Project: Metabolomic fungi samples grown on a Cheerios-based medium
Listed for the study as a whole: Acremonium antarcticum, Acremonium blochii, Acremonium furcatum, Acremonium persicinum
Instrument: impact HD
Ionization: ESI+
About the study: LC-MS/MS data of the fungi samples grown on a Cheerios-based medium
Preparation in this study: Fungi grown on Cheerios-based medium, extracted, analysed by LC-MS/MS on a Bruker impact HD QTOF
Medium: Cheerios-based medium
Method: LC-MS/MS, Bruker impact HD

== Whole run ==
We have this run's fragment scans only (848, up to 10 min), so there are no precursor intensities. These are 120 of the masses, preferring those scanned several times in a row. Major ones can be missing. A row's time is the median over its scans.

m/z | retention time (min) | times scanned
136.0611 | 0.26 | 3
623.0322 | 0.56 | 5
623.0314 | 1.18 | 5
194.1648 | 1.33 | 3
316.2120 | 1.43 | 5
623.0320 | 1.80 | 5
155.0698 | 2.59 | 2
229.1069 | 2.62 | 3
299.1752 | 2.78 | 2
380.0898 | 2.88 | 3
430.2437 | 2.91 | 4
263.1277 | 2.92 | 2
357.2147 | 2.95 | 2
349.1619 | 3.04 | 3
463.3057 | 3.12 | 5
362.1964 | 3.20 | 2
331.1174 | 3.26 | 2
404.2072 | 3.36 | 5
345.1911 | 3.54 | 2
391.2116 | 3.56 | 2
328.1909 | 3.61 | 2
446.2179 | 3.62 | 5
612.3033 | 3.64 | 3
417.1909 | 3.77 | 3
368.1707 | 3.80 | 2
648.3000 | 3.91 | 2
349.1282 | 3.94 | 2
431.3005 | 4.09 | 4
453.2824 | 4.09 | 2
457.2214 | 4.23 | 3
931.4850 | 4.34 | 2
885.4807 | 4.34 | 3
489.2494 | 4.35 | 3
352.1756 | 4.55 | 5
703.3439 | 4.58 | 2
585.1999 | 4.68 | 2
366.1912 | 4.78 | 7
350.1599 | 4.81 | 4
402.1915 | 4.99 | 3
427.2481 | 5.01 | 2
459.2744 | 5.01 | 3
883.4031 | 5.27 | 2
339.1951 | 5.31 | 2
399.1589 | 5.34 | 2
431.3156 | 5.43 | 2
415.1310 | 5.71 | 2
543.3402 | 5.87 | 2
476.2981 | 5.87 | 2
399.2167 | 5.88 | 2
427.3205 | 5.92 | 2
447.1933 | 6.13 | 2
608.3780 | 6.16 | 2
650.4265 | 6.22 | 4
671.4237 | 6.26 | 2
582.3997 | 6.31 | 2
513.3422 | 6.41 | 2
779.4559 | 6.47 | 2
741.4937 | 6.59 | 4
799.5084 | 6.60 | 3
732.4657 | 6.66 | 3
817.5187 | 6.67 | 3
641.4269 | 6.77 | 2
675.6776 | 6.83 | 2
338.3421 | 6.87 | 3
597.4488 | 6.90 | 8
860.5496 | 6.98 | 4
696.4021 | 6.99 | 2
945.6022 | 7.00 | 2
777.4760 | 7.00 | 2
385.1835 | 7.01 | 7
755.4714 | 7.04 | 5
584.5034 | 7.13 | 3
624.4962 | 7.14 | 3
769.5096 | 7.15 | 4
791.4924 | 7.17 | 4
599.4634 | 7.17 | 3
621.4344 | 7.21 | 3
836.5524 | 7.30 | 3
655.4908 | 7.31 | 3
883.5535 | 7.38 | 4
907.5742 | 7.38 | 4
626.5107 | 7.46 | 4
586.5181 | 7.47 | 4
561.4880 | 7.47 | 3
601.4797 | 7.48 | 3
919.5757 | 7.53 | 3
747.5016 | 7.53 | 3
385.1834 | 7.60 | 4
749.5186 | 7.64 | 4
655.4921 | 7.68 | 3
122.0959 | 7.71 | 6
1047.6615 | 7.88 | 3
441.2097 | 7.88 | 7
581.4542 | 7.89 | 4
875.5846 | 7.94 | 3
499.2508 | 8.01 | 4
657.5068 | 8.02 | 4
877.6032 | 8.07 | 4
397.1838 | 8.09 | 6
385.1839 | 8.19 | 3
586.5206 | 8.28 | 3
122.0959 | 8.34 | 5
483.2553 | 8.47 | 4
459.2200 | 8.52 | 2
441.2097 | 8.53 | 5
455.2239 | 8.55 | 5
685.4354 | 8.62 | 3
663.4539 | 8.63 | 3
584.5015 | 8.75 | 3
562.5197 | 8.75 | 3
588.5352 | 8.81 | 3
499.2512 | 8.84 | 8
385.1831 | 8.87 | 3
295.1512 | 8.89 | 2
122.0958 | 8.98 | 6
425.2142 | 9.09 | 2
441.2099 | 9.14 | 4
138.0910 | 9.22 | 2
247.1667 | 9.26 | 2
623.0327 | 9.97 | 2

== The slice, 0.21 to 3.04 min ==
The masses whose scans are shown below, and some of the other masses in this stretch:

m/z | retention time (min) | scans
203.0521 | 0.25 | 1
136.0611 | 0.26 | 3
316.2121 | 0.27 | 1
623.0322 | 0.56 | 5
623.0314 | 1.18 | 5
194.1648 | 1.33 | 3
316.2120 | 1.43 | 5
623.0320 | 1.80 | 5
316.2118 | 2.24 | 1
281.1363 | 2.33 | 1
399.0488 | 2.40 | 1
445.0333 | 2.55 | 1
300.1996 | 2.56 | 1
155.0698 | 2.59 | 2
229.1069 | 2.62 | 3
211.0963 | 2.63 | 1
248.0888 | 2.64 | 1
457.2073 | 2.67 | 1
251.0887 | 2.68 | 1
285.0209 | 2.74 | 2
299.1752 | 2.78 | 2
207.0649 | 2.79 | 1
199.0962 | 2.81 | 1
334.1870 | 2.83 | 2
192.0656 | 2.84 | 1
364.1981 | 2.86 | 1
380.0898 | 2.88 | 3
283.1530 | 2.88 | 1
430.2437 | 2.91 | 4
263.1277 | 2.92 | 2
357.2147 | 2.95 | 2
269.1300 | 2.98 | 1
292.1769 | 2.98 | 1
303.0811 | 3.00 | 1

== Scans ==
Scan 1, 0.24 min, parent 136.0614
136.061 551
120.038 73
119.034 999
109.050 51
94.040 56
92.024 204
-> Adenine, C5H5N5, [M+H]+, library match (level 2). SMILES c12ncnc(N)c1nc[nH]2. Belongs to Organoheterocyclic compounds / Imidazopyrimidines.
Fragment ions: 92.024 C4H2N3+ (loss of CH4N2); 94.040 C4H4N3+ (loss of CH2N2); 109.050 C4H5N4+ (loss of HCN); 119.034 C5H3N4+ (loss of NH3); 136.061 precursor

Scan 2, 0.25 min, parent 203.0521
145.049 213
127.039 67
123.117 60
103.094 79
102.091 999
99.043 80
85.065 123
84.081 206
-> Not annotated.

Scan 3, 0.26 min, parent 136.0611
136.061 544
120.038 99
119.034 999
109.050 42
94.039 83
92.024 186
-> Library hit: Adenine; C5H5N5; [M+H]+; c1(N)ncnc2[nH]cnc12. Regioisomers cannot be ruled out by MS2. Class: Organoheterocyclic compounds > Imidazopyrimidines.
Fragment ions: 92.024 C4H2N3+ (loss of CH4N2); 94.039 C4H4N3+ (loss of CH2N2); 109.050 C4H5N4+ (loss of HCN); 119.034 C5H3N4+ (loss of NH3); 136.061 precursor

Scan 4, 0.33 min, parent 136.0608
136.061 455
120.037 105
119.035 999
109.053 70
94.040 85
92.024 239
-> Ion formula C5H6N5+; adduct and structure open.
Fragment ions: 92.024 C4H2N3+ (loss of CH4N2); 94.040 C4H4N3+ (loss of CH2N2); 119.035 C5H3N4+ (loss of NH3); 136.061 precursor

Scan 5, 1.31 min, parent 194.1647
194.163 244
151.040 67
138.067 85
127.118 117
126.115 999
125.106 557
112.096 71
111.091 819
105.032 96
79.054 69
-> Ion formula C11H20N3+; adduct and structure open.
Fragment ions: 79.054 C6H7+; 111.091 C6H11N2+ (loss of C5H9N); 125.106 C7H13N2+ (loss of C4H7N); 194.163 precursor

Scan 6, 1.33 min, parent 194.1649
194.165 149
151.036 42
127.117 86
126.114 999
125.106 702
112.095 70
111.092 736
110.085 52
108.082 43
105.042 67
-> Ion formula C11H20N3+; adduct and structure open.
Fragment ions: 111.092 C6H11N2+ (loss of C5H9N); 125.106 C7H13N2+ (loss of C4H7N); 194.165 precursor

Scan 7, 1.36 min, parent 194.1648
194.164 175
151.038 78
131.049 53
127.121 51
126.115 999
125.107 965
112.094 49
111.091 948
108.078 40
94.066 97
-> Ion formula C11H20N3+; adduct and structure open.
Fragment ions: 111.091 C6H11N2+ (loss of C5H9N); 125.107 C7H13N2+ (loss of C4H7N); 194.164 precursor

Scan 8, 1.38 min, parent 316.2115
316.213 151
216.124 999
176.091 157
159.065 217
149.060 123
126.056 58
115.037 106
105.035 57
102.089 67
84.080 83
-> Ion formula C16H30NO5+; adduct and structure open. This scan alone may not settle the call.

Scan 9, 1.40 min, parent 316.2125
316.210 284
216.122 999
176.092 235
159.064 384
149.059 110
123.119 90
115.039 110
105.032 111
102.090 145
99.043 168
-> Tentatively COC(=O)CCC(=O)OCCN1C(C)(C)CC(O)CC1(C)C (C16H29NO5, [M+H]+).
Fragment ions: 99.043 C5H7O2+; 102.090 C5H12NO+; 105.032 C7H5O+; 115.039 C5H7O3+; 149.059 C9H9O2+; 159.064 C7H11O4+; 216.122 C10H18NO4+; 316.210 precursor
Ranked candidates for C16H29NO5 [M+H]+: COC(=O)CCC(=O)OCCN1C(C)(C)CC(O)CC1(C)C, p=0.54; C=C(CC(=O)OC)OOCCN1C(C)(C)CC(O)CC1(C)C, p=0.06; COC(=O)CCC(=O)OCCN1C(C)(C)CCC(O)C1(C)C, p=0.03; none of these, p=0.37

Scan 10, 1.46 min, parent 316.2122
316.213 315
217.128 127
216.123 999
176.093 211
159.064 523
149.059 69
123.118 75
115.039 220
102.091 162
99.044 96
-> Tentatively COC(=O)CCC(=O)OCCN1C(C)(C)CC(O)CC1(C)C (C16H29NO5, [M+H]+).
Fragment ions: 99.044 C5H7O2+; 102.091 C5H12NO+; 115.039 C5H7O3+; 149.059 C9H9O2+; 159.064 C7H11O4+; 216.123 C10H18NO4+; 316.213 precursor
Ranked candidates for C16H29NO5 [M+H]+: COC(=O)CCC(=O)OCCN1C(C)(C)CC(O)CC1(C)C, p=0.53; C=C(CC(=O)OC)OOCCN1C(C)(C)CC(O)CC1(C)C, p=0.06; COC(=O)CCC(=O)OCCN1C(C)(C)CCC(O)C1(C)C, p=0.03; none of these, p=0.38

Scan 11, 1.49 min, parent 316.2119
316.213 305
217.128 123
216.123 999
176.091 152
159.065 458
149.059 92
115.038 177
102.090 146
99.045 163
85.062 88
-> Tentatively COC(=O)CCC(=O)OCCN1C(C)(C)CC(O)CC1(C)C (C16H29NO5, [M+H]+).
Fragment ions: 99.045 C5H7O2+; 115.038 C5H7O3+; 149.059 C9H9O2+; 159.065 C7H11O4+; 176.091 C7H14NO4+; 216.123 C10H18NO4+; 316.213 precursor
Ranked candidates for C16H29NO5 [M+H]+: COC(=O)CCC(=O)OCCN1C(C)(C)CC(O)CC1(C)C, p=0.53; C=C(CC(=O)OC)OOCCN1C(C)(C)CC(O)CC1(C)C, p=0.06; COC(=O)CCC(=O)OCCN1C(C)(C)CCC(O)C1(C)C, p=0.03; none of these, p=0.38

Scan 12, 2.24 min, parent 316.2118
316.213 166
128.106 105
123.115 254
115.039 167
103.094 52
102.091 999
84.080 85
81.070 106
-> C16H30NO5+; most likely C16H29NO5 as [M+H]+. No structure assigned. Class: Fatty Acyls.
Fragment ions: 81.070 C6H9+; 84.080 C5H10N+; 102.091 C5H12NO+; 115.039 C5H7O3+; 123.115 C9H15+; 128.106 C7H14NO+; 316.213 precursor
Ranked candidates for C16H29NO5 [M+H]+: COC(=O)CCC(=O)OCCN1C(C)(C)CC(O)CC1(C)C, p=0.11; CC1(C)CC(OC(=O)CCCC(=O)O)CC(C)(C)N1CCO (in silico), p=0.03; COC(=O)CCC(=O)OC1CC(C)(C)N(CCO)C(C)(C)C1 (in silico), p=0.03; none of these, p=0.83

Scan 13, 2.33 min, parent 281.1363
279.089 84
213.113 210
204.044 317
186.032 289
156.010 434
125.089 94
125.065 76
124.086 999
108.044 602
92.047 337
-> Low-mass fragments fit 124.086 C6H10N3+, 108.044 C6H6NO+.

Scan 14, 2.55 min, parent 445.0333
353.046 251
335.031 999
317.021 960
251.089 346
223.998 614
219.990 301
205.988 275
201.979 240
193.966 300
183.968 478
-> Ranked ion formulas (unconfirmed): C14H18N2NaO9S2+ 0.16.

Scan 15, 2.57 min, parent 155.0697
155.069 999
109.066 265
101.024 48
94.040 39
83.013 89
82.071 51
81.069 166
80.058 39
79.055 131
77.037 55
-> Tentative composition C8H11O3+. This scan alone may not settle the call.

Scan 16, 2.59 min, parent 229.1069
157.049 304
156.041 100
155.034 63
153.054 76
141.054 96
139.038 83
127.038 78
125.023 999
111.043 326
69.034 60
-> C11H16O5, [M+H]+: LL-P880gamma or an isomer (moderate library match). O=c1cc(OC)cc(C(O)C(O)CCC)o1. (Organoheterocyclic compounds / Pyrans).
Fragment ions: 111.043 C6H7O2+; 125.023 C6H5O3+; 127.038 C6H7O3+; 139.038 C7H7O3+ (loss of C4H10O2); 141.054 C7H9O3+ (loss of C4H8O2); 153.054 C8H9O3+ (loss of C3H8O2); 155.034 C7H7O4+ (loss of C4H10O); 157.049 C7H9O4+ (loss of C4H8O)

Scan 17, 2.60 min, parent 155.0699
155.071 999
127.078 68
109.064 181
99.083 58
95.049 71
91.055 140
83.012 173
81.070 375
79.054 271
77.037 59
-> C8H11O3+; most likely C8H10O3 as [M+H]+. No structure assigned. Class: Pyrans.
Fragment ions: 77.037 C6H5+ (loss of C2H6O3); 79.054 C6H7+ (loss of C2H4O3); 81.070 C6H9+ (loss of C2H2O3); 83.012 C4H3O2+ (loss of C4H8O); 91.055 C7H7+ (loss of CH2O2 + H2O); 95.049 C6H7O+ (loss of C2H4O2); 109.064 C7H9O+ (loss of CH2O2); 155.071 precursor

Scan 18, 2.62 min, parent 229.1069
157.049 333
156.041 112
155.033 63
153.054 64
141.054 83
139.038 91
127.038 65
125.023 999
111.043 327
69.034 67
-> Level 3: C11H16O5 | [M+H]+ | LL-P880gamma or isomer | CCCC(O)C(O)c1cc(OC)cc(=O)o1. (Pyrans).
Fragment ions: 111.043 C6H7O2+; 125.023 C6H5O3+; 127.038 C6H7O3+; 139.038 C7H7O3+ (loss of C4H10O2); 141.054 C7H9O3+ (loss of C4H8O2); 153.054 C8H9O3+ (loss of C3H8O2); 155.033 C7H7O4+ (loss of C4H10O); 157.049 C7H9O4+ (loss of C4H8O)

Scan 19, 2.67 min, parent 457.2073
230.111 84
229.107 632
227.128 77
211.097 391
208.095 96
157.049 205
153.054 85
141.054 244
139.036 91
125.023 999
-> Appears at about the same time as scan 16, and the two masses fit one molecule, C11H16O5, as [M+H]+ there and [2M+H]+ here. The ion is then C22H33O10+.
Fragment ions: 125.023 C6H5O3+; 141.054 C7H9O3+; 153.054 C8H9O3+; 157.049 C7H9O4+; 227.128 C12H19O4+; 229.107 C11H17O5+

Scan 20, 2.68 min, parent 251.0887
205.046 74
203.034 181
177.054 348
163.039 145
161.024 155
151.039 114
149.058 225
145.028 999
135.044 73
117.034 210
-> Appears at about the same time as scan 16, and together they fit one molecule, C11H16O5, as [M+H]+ there and [M+Na]+ here. The ion is then C11H16NaO5+.
Fragment ions: 117.034 C8H5O+; 135.044 C8H7O2+; 145.028 C9H5O2+; 149.058 C9H9O2+; 151.039 C8H7O3+; 177.054 C10H9O3+; 205.046 C9H10NaO4+ (loss of C2H6O)

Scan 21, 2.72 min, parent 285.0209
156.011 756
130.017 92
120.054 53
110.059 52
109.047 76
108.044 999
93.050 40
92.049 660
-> Neutral formula C10H9ClN4O2S ([M+H]+); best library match Sulfachloropyridazine, SMILES Nc1ccc(S(=O)(=O)Nc2ccc(Cl)nn2)cc1. (Benzenoids > Benzene and substituted derivatives).
Fragment ions: 92.049 C6H6N+ (*c1ccc(N)cc1); 108.044 C6H6NO+; 110.059 C6H8NO+; 120.054 C6H6N3+; 156.011 C6H6NO2S+ (*S(=O)(=O)c1ccc(N)cc1)

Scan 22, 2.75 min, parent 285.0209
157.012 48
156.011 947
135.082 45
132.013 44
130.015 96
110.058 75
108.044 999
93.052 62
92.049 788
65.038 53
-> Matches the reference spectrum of Sulfachloropyridazine. Formula C10H9ClN4O2S, ion [M+H]+, structure Nc1ccc(S(=O)(=O)Nc2ccc(Cl)nn2)cc1. (Benzenoids > Benzene and substituted derivatives).
Fragment ions: 65.038 C5H5+; 92.049 C6H6N+ (*c1ccc(N)cc1); 108.044 C6H6NO+; 130.015 C4H5ClN3+ (*Nc1ccc(Cl)nn1); 156.011 C6H6NO2S+ (*S(=O)(=O)c1ccc(N)cc1)

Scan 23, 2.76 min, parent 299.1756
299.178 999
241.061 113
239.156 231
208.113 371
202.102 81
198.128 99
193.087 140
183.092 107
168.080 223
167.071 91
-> Neutral losses: C3H9NO2 to 208.113.

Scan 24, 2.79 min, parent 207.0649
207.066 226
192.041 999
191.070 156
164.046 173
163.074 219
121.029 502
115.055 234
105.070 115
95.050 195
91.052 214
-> Ion formula C11H11O4+; adduct and structure open.
Fragment ions: 105.070 C8H9+; 163.074 C10H11O2+ (loss of CO2); 164.046 C9H8O3+•; 192.041 C10H8O4+•; 207.066 precursor

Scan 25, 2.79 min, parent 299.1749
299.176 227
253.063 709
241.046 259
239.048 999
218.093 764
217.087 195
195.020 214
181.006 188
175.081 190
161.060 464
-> Ion formula C18H23N2O2+; adduct and structure open. This scan alone may not settle the call. Much of the strong signal is not assigned to this ion.

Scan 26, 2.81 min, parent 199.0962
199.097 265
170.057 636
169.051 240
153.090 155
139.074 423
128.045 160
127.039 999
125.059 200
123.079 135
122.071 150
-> C10H15O4+; most likely C10H14O4 as [M+H]+. No structure assigned.
Fragment ions: 125.059 C7H9O2+ (loss of C3H6O2); 127.039 C6H7O3+ (loss of C4H8O); 139.074 C8H11O2+ (loss of C2H4O2); 153.090 C9H13O2+ (loss of CH2O2); 170.057 C8H10O4+•; 199.097 precursor
Ranked candidates for C10H14O4 [M+H]+: CCC(C)(O)c1cc(OC)cc(=O)o1 (in silico), p=0.13; none of these, p=0.87

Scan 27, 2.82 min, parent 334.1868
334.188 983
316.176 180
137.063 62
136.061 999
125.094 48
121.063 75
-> C16H24N5O3+; most likely C16H23N5O3 as [M+H]+. No structure assigned. Class: Imidazopyrimidines.
Fragment ions: 121.063 C8H9O+; 136.061 C5H6N5+; 316.176 C16H22N5O2+ (loss of H2O); 334.188 precursor
Ranked candidates for C16H23N5O3 [M+H]+: O=C(O)CCCCCCCCCC(=O)Nc1ncnc2nc[nH]c12 (in silico), p=0.18; none of these, p=0.82

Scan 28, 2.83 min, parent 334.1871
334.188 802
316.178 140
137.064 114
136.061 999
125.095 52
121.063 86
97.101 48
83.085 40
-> Ranked ion formulas (unconfirmed): C16H24N5O3+ 0.47. Low-mass fragments fit 136.061 C5H6N5+. Possible markers: 136.061 (protonated adenine).

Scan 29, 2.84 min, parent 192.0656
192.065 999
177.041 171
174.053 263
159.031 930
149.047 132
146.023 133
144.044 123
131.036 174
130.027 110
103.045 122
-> C10H10NO3+; most likely C10H9NO3 as [M+H]+. No structure assigned.
Fragment ions: 131.036 C8H5NO+•; 144.044 C9H6NO+ (loss of CH4O2); 149.047 C8H7NO2+•; 159.031 C9H5NO2+•; 177.041 C9H7NO3+•; 192.065 precursor
Ranked candidates for C10H9NO3 [M+H]+: Penicinolone, COc1cc(=O)[nH]c2cc(O)ccc12, p=0.16; 8-Hydroxy-3-methoxyquinolin-2(1H)-one, COc1cc2cccc(O)c2[nH]c1=O, p=0.14; none of these, p=0.70

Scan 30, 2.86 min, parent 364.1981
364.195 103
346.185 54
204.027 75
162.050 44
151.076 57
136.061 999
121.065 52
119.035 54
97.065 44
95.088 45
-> Ranked ion formulas (unconfirmed): C17H26N5O4+ 0.20. Low-mass fragments fit 136.061 C5H6N5+, 119.035 C5H3N4+. Possible markers: 136.061 (protonated adenine).

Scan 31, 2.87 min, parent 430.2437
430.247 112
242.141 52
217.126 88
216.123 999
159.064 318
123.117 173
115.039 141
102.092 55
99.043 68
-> Likely COC(=O)CCC(=O)OCCN1C(C)(C)CC(OC(=O)CCC(=O)OC)CC1(C)C (C21H35NO8, [M+H]+). Class: Carboxylic acids and derivatives.
Fragment ions: 99.043 C5H7O2+; 115.039 C5H7O3+ (*C(=O)CCC(=O)OC); 123.117 C9H15+; 159.064 C7H11O4+ (*CCOC(=O)CCC(=O)OC); 216.123 C10H18NO4+; 430.247 precursor
Ranked candidates for C21H35NO8 [M+H]+: COC(=O)CCC(=O)OCCN1C(C)(C)CC(OC(=O)CCC(=O)OC)CC1(C)C, p=0.78; none of these, p=0.22

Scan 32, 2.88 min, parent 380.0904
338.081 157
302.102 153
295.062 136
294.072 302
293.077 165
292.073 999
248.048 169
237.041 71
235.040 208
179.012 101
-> Ranked ion formulas (unconfirmed): C16H18N3O6S+ 0.70. The first would be C16H17N3O6S as [M+H]+. Assuming C16H18N3O6S+: fragment formulas: 302.102 C16H16NO5+, 295.062 C14H15O5S+, 294.072 C12H12N3O6+, 292.073 C13H14N3O3S+, 248.048 C11H10N3O2S+, 237.041 C8H13O6S+. Neutral losses: C5H8O4 to 248.048.

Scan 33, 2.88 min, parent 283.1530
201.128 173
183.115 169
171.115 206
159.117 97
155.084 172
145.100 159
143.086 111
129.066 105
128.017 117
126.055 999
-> Tentative composition C15H23O5+. Much of the strong signal is not assigned to this ion.

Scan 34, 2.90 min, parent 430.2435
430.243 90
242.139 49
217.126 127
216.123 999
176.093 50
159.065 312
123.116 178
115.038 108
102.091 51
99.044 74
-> Likely COC(=O)CCC(=O)OCCN1C(C)(C)CC(OC(=O)CCC(=O)OC)CC1(C)C (C21H35NO8, [M+H]+). Class: Carboxylic acids and derivatives.
Fragment ions: 99.044 C5H7O2+; 102.091 C5H12NO+; 115.038 C5H7O3+ (*C(=O)CCC(=O)OC); 123.116 C9H15+; 159.065 C7H11O4+ (*CCOC(=O)CCC(=O)OC); 216.123 C10H18NO4+; 430.243 precursor
Ranked candidates for C21H35NO8 [M+H]+: COC(=O)CCC(=O)OCCN1C(C)(C)CC(OC(=O)CCC(=O)OC)CC1(C)C, p=0.78; none of these, p=0.22

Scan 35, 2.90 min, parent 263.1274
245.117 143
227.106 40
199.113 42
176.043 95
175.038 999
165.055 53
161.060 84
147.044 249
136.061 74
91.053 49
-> C15H19O4+; most likely C15H18O4 as [M+H]+. No structure assigned.
Fragment ions: 91.053 C7H7+; 147.044 C9H7O2+; 161.060 C10H9O2+; 165.055 C9H9O3+ (loss of C6H10O); 175.038 C10H7O3+ (loss of C5H12O); 227.106 C15H15O2+ (loss of 2 H2O); 245.117 C15H17O3+ (loss of H2O)

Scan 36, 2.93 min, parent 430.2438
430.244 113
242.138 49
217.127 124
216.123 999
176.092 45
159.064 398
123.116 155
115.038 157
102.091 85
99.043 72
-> Likely COC(=O)CCC(=O)OCCN1C(C)(C)CC(OC(=O)CCC(=O)OC)CC1(C)C (C21H35NO8, [M+H]+). Class: Carboxylic acids and derivatives.
Fragment ions: 99.043 C5H7O2+; 102.091 C5H12NO+; 115.038 C5H7O3+ (*C(=O)CCC(=O)OC); 123.116 C9H15+; 159.064 C7H11O4+ (*CCOC(=O)CCC(=O)OC); 176.092 C7H14NO4+; 216.123 C10H18NO4+; 242.138 C12H20NO4+; 430.244 precursor
Ranked candidates for C21H35NO8 [M+H]+: COC(=O)CCC(=O)OCCN1C(C)(C)CC(OC(=O)CCC(=O)OC)CC1(C)C, p=0.78; none of these, p=0.22

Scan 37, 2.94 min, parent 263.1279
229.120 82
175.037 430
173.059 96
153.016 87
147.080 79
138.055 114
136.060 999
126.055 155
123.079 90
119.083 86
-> Tentative composition C15H19O4+. Much of the strong signal is not assigned to this ion.

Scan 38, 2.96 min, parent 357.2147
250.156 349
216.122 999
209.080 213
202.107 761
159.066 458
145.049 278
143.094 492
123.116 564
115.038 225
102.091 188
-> Likely magnesium adduct ion: MgC17H34N2O2Cl+.

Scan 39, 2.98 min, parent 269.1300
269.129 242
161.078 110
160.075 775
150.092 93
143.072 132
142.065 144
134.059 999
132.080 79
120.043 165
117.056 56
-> Tentative composition C16H17N2O2+.
Fragment ions: 120.043 C7H6NO+; 132.080 C9H10N+; 134.059 C8H8NO+; 142.065 C10H8N+; 143.072 C10H9N+•; 150.092 C9H12NO+; 160.075 C10H10NO+; 269.129 precursor

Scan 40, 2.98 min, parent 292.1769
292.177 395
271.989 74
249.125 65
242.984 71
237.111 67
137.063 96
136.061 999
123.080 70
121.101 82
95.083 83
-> Low-mass fragments fit 121.101 C9H13+.

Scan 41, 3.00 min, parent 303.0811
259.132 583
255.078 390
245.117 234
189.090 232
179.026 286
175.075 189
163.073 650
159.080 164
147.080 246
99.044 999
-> Low-mass fragments fit 99.044 C5H7O2+.

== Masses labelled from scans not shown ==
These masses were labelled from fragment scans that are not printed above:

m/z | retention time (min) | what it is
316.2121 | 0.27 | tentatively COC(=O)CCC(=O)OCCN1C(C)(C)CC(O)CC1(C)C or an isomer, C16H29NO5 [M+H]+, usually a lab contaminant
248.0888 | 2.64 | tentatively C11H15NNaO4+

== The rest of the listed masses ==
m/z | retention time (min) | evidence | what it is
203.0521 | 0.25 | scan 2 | unassigned
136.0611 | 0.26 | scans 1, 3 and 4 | putatively Adenine, C5H5N5 [M+H]+
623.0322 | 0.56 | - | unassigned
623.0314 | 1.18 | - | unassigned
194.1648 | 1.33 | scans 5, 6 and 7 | C11H20N3+
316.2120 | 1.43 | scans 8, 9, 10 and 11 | tentatively COC(=O)CCC(=O)OCCN1C(C)(C)CC(O)CC1(C)C, C16H29NO5 [M+H]+, usually a lab contaminant
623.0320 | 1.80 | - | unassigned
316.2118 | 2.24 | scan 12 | probably C16H29NO5 [M+H]+
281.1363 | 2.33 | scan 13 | unassigned
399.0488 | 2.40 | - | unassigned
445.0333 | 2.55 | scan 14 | unassigned
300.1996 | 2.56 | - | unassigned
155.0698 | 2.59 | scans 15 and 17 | probably C8H10O3 [M+H]+
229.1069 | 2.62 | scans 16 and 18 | tentatively LL-P880gamma or an isomer, C11H16O5 [M+H]+
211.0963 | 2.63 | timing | probably [M+H-H2O]+ of the molecule that gives 229.1069 (tentatively LL-P880gamma or an isomer)
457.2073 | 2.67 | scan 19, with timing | probably [2M+H]+ of the molecule that gives 229.1069 (tentatively LL-P880gamma or an isomer)
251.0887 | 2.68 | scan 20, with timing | probably [M+Na]+ of the molecule that gives 229.1069 (tentatively LL-P880gamma or an isomer)
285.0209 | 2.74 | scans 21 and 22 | putatively Sulfachloropyridazine, C10H9ClN4O2S [M+H]+, often an added standard
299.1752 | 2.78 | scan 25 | probably C18H23N2O2+ (the spectrum may be mixed)
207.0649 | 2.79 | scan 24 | C11H11O4+
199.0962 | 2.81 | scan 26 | probably C10H14O4 [M+H]+
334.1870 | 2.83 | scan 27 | probably C16H23N5O3 [M+H]+
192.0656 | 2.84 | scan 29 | probably C10H9NO3 [M+H]+
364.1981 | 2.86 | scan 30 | unassigned
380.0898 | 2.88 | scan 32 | unassigned
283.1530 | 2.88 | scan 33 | tentatively C15H23O5+ (the spectrum may be mixed)
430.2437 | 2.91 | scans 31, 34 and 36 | likely COC(=O)CCC(=O)OCCN1C(C)(C)CC(OC(=O)CCC(=O)OC)CC1(C)C, C21H35NO8 [M+H]+, usually a lab contaminant
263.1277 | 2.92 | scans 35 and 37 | probably C15H18O4 [M+H]+
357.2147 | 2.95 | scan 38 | probably a magnesium adduct ion
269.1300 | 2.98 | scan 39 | tentatively C16H17N2O2+
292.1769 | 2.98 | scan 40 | unassigned
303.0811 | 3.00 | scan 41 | unassigned

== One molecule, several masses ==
- At 2.62 min, 4 masses probably come from one molecule, tentatively LL-P880gamma or an isomer (C11H16O5): 229.1069 [M+H]+, 251.0887 [M+Na]+, 211.0963 [M+H-H2O]+ and 457.2073 [2M+H]+.